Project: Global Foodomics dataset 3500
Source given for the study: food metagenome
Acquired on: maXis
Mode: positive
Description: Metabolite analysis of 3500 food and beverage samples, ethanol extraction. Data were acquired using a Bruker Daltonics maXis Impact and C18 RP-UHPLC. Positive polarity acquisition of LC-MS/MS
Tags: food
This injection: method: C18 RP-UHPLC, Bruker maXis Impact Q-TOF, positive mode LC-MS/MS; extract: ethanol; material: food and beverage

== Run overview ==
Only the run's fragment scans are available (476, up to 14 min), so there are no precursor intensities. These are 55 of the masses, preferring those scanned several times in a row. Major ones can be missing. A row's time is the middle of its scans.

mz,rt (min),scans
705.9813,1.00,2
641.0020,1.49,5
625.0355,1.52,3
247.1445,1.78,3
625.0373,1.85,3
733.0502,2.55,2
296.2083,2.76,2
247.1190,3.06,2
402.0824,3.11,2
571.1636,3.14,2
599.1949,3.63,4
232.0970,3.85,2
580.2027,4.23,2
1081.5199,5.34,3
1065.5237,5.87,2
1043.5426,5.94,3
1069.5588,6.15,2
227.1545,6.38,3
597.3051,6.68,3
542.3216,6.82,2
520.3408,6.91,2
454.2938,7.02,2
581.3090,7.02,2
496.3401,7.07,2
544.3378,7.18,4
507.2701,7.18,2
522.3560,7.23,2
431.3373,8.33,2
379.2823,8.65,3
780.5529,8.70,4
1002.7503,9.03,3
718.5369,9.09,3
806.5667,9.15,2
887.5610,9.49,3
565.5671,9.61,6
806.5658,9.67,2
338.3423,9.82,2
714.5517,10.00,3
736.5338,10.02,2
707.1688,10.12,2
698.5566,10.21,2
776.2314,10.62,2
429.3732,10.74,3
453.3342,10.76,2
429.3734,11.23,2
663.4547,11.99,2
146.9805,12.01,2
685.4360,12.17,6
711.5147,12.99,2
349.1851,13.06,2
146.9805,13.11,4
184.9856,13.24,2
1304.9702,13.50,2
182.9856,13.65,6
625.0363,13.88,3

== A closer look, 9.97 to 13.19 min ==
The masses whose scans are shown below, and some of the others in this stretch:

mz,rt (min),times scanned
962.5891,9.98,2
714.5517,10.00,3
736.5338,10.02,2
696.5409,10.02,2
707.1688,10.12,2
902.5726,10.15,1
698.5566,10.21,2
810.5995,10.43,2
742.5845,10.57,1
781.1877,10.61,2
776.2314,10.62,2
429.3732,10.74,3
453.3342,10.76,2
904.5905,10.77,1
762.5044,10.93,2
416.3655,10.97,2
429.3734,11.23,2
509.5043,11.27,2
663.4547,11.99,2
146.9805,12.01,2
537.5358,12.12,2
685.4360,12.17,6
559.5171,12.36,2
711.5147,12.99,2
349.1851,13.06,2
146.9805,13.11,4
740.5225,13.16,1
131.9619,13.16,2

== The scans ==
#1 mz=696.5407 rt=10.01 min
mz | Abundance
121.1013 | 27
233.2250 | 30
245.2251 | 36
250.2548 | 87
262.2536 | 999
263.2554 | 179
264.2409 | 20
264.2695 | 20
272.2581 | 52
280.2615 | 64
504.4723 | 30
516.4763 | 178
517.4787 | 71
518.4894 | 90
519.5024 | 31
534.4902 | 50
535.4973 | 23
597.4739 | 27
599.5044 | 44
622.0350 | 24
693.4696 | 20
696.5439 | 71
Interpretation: Ion C40H74NO8+, likely [M+H]+ of C40H73NO8; structure open. Class: Sphingolipids.
Assigned peaks: 262.2536 C18H32N+; 534.4902 C34H64NO3+ (C6H10O5 lost); 599.5044 C39H67O4+; 696.5439 C40H74NO8+ precursor

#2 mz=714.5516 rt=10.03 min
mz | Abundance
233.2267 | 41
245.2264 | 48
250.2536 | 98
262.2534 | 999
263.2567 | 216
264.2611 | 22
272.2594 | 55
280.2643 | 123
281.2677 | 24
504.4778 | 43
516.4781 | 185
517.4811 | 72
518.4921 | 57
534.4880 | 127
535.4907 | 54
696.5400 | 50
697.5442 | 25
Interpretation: Tentatively the lipid HexCer 34:2;O3 (C40H75NO9, [M+H]+).
Assigned peaks: 233.2267 C17H29+; 245.2264 C18H29+; 250.2536 C17H32N+; 262.2534 C18H32N+; 272.2594 C16H34NO2+; 280.2643 C18H34NO+; 504.4778 C33H62NO2+; 516.4781 C34H62NO2+ (C6H14O7 lost); 534.4880 C34H64NO3+ (C6H12O6 lost)

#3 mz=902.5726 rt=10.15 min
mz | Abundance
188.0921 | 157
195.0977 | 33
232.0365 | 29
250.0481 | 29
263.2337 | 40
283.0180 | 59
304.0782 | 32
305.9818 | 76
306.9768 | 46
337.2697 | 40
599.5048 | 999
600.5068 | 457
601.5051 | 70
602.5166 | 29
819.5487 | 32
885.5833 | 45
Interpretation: Ion C47H85NO13P+, likely [M+H]+ of C47H84NO13P; structure open.
Possible structures for C47H84NO13P [M+H]+ (probability): 22% CCCCCC=CCC=CCCCCCCCC(=O)OCC(COP(=O)(O)OCCNCC1(O)OCC(O)C(O)C1O)OC(=O)CCCCCCCC=CCC=CCCCCC (in silico); 78% not listed
Assigned peaks: 188.0921 C8H14NO4+; 599.5048 C39H67O4+; 601.5051 C35H69O7+

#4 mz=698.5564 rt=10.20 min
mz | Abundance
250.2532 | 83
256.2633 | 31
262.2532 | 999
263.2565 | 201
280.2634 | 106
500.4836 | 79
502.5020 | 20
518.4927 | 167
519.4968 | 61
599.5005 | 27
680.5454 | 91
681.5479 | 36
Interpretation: Ion C40H76NO8+, likely [M+H]+ of C40H75NO8; structure open. Class: Sphingolipids.
Assigned peaks: 250.2532 C17H32N+; 262.2532 C18H32N+; 280.2634 C18H34NO+; 500.4836 C34H62NO+ (C6H14O7 lost); 518.4927 C34H64NO2+ (C6H12O6 lost); 680.5454 C40H74NO7+ (H2O lost)

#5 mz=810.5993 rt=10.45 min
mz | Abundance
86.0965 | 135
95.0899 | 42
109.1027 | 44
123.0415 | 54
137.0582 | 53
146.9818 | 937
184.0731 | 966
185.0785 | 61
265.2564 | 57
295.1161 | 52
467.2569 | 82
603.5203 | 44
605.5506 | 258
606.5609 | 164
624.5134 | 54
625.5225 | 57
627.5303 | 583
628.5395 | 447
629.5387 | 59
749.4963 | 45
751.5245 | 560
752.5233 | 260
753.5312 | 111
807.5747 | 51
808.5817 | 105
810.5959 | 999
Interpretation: The ion is C44H86NNaO8P+. Class: Glycerophospholipids.
Assigned peaks: 86.0965 C5H12N+; 123.0415 C5H8NaO2+; 137.0582 C6H10NaO2+; 146.9818 C2H5NaO4P+; 624.5134 C37H71NO4P+ (C7H15NaO4 lost); 625.5225 C41H69O4+; 751.5245 C41H77NaO8P+ (C3H9N lost); 752.5233 C40H76NNaO8P+ (C4H10 lost); 810.5959 C44H86NNaO8P+ precursor

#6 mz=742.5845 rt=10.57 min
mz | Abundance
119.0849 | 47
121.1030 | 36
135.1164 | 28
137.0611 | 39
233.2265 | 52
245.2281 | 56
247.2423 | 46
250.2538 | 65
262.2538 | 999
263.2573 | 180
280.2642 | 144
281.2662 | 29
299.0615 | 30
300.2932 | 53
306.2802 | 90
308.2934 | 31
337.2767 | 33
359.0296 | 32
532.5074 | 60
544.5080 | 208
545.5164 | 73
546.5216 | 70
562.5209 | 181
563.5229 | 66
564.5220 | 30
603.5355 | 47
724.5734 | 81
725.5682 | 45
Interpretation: Ion C42H80NO9+, likely [M+H]+ of C42H79NO9; structure open. Class: Sphingolipids.
Assigned peaks: 119.0849 C9H11+; 233.2265 C17H29+; 247.2423 C18H31+; 250.2538 C17H32N+; 262.2538 C18H32N+; 280.2642 C18H34NO+; 306.2802 C20H36NO+; 545.5164 C33H69O5+ (C9H11NO4 lost); 562.5209 C36H68NO3+ (C6H12O6 lost); 603.5355 C39H71O4+ (C3H9NO5 lost); 724.5734 C42H78NO8+ (H2O lost)

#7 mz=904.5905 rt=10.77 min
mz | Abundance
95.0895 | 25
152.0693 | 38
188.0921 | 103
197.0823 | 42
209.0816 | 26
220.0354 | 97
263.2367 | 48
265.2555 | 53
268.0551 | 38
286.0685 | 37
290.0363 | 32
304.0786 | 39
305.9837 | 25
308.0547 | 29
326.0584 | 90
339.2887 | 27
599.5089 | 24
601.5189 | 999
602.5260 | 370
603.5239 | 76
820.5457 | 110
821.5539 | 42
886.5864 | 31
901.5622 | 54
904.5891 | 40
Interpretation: Ion C47H87NO13P+, likely [M+H]+ of C47H86NO13P; structure open. Class: Glycerophospholipids.
Possible structures for C47H86NO13P [M+H]+ (probability): 10% CCCCCC=CCC=CCCCCCCCC(=O)OC(COC(=O)CCCCCCCC=CCCCCCCCC)COP(=O)(O)OCCNCC1(O)OCC(O)C(O)C1O (in silico); 90% not listed
Assigned peaks: 188.0921 C8H14NO4+; 197.0823 C10H13O4+; 263.2367 C18H31O+; 326.0584 C17H13NO4P+; 601.5189 C39H69O4+; 820.5457 C43H81O12P+•; 821.5539 C43H82O12P+ (C4H5NO lost); 904.5891 C47H87NO13P+ precursor

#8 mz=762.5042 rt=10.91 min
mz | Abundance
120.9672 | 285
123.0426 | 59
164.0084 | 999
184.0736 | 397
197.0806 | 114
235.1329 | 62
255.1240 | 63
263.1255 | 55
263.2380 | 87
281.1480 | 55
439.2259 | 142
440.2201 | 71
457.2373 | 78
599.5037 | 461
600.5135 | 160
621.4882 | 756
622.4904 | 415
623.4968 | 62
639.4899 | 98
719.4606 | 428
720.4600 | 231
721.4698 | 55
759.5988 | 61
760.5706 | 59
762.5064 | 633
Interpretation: The ion is C41H74NNaO8P+. Class: Glycerophospholipids.
Assigned peaks: 123.0426 C5H8NaO2+; 164.0084 C2H8NNaO4P+; 197.0806 C10H13O4+; 235.1329 C14H19O3+; 255.1240 C13H19O5+; 263.1255 C13H20NaO4+; 263.2380 C18H31O+; 439.2259 C23H36O6P+; 457.2373 C23H38O7P+; 639.4899 C39H69NaO3P+ (C2H5NO5 lost); 720.4600 C38H68NNaO8P+ (C3H6 lost); 762.5064 C41H74NNaO8P+ precursor

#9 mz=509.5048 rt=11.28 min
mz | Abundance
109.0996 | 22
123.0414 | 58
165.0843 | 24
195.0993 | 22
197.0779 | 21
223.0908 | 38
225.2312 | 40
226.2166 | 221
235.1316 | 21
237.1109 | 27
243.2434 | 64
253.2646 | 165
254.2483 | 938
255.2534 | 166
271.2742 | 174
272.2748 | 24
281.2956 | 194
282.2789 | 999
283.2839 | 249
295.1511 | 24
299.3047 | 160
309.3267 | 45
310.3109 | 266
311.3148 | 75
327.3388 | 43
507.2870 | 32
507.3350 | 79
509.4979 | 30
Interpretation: Ion C32H65N2O2+, likely [M+H]+ of C32H64N2O2; structure open. Class: Fatty Acyls.
Possible structures for C32H64N2O2 [M+H]+ (probability): 50% N-[2-(tetradecanoylamino)ethyl]hexadecanamide, CCCCCCCCCCCCCCCC(=O)NCCNC(=O)CCCCCCCCCCCCC; 50% not listed
Assigned peaks: 226.2166 C14H28NO+; 243.2434 C14H31N2O+; 253.2646 C16H33N2+; 254.2483 C16H32NO+; 271.2742 C16H35N2O+; 281.2956 C18H37N2+; 282.2789 C18H36NO+; 309.3267 C20H41N2+; 310.3109 C20H40NO+ (C12H25NO lost); 327.3388 C20H43N2O+ (C12H22O lost)

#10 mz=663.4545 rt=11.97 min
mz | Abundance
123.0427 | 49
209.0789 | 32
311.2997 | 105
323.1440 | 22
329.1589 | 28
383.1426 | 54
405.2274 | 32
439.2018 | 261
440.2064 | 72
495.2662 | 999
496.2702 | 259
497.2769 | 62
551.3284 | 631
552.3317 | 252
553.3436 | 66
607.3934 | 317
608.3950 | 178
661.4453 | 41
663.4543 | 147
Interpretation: [M+H]+ of Tris(2,4-di-tert-butylphenyl)phosphate (C42H63O4P); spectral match. CC(C)(C)c1ccc(OP(=O)(Oc2ccc(C(C)(C)C)cc2C(C)(C)C)Oc2ccc(C(C)(C)C)cc2C(C)(C)C)c(C(C)(C)C)c1.
Assigned peaks: 383.1426 C22H24O4P+; 495.2662 C30H40O4P+ (C12H24 lost); 551.3284 C34H48O4P+ (C8H16 lost); 607.3934 C38H56O4P+ (C4H8 lost); 663.4543 C42H64O4P+ precursor

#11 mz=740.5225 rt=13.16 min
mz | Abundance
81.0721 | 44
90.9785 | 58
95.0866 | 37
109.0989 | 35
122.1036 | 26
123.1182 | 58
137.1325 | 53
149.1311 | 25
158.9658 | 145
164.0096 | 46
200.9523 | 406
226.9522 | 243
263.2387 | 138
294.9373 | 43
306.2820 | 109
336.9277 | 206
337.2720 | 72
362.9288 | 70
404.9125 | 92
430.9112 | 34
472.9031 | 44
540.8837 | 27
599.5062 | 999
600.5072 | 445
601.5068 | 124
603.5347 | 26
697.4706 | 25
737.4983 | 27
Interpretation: Fragments are those of a phosphatidylethanolamine. Mass fits PE 36:4, C41H74NO8P, as [M+H]+. Sum composition; the individual chains are not resolved.
Assigned peaks: 137.1325 C10H17+; 599.5062 C39H67O4+ (C2H8NO4P lost)

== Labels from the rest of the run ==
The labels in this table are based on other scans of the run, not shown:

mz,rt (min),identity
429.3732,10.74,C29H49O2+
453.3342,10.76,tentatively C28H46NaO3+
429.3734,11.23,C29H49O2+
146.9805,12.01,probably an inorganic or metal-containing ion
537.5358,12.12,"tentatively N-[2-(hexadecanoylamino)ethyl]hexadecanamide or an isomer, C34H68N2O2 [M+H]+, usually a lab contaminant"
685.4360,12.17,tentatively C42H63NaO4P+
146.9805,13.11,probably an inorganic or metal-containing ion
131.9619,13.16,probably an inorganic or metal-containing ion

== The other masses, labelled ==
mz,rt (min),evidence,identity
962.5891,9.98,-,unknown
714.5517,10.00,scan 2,"tentatively HexCer 34:2;O3, C40H75NO9 [M+H]+"
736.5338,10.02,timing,probably [M+Na]+ of the molecule that gives 714.5517 (tentatively HexCer 34:2;O3)
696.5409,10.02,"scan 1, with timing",probably [M+H-H2O]+ of the molecule that gives 714.5517 (tentatively HexCer 34:2;O3)
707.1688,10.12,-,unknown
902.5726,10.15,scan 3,probably C47H84NO13P [M+H]+
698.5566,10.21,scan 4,probably C40H75NO8 [M+H]+
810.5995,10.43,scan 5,C44H86NNaO8P+
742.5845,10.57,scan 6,probably C42H79NO9 [M+H]+
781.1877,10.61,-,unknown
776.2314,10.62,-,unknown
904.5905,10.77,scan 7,probably C47H86NO13P [M+H]+
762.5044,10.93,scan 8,C41H74NNaO8P+
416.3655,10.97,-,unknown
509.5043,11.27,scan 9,probably C32H64N2O2 [M+H]+
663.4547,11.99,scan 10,"putatively Tris(2,4-di-tert-butylphenyl)phosphate, C42H63O4P [M+H]+, usually a lab contaminant"
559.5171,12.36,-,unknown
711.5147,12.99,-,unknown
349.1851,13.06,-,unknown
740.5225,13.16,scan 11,"PE 36:4, C41H74NO8P [M+H]+"

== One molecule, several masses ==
- At 10.00 min, 3 masses probably come from one molecule, tentatively HexCer 34:2;O3 (C40H75NO9): 714.5517 [M+H]+, 736.5338 [M+Na]+ and 696.5409 [M+H-H2O]+.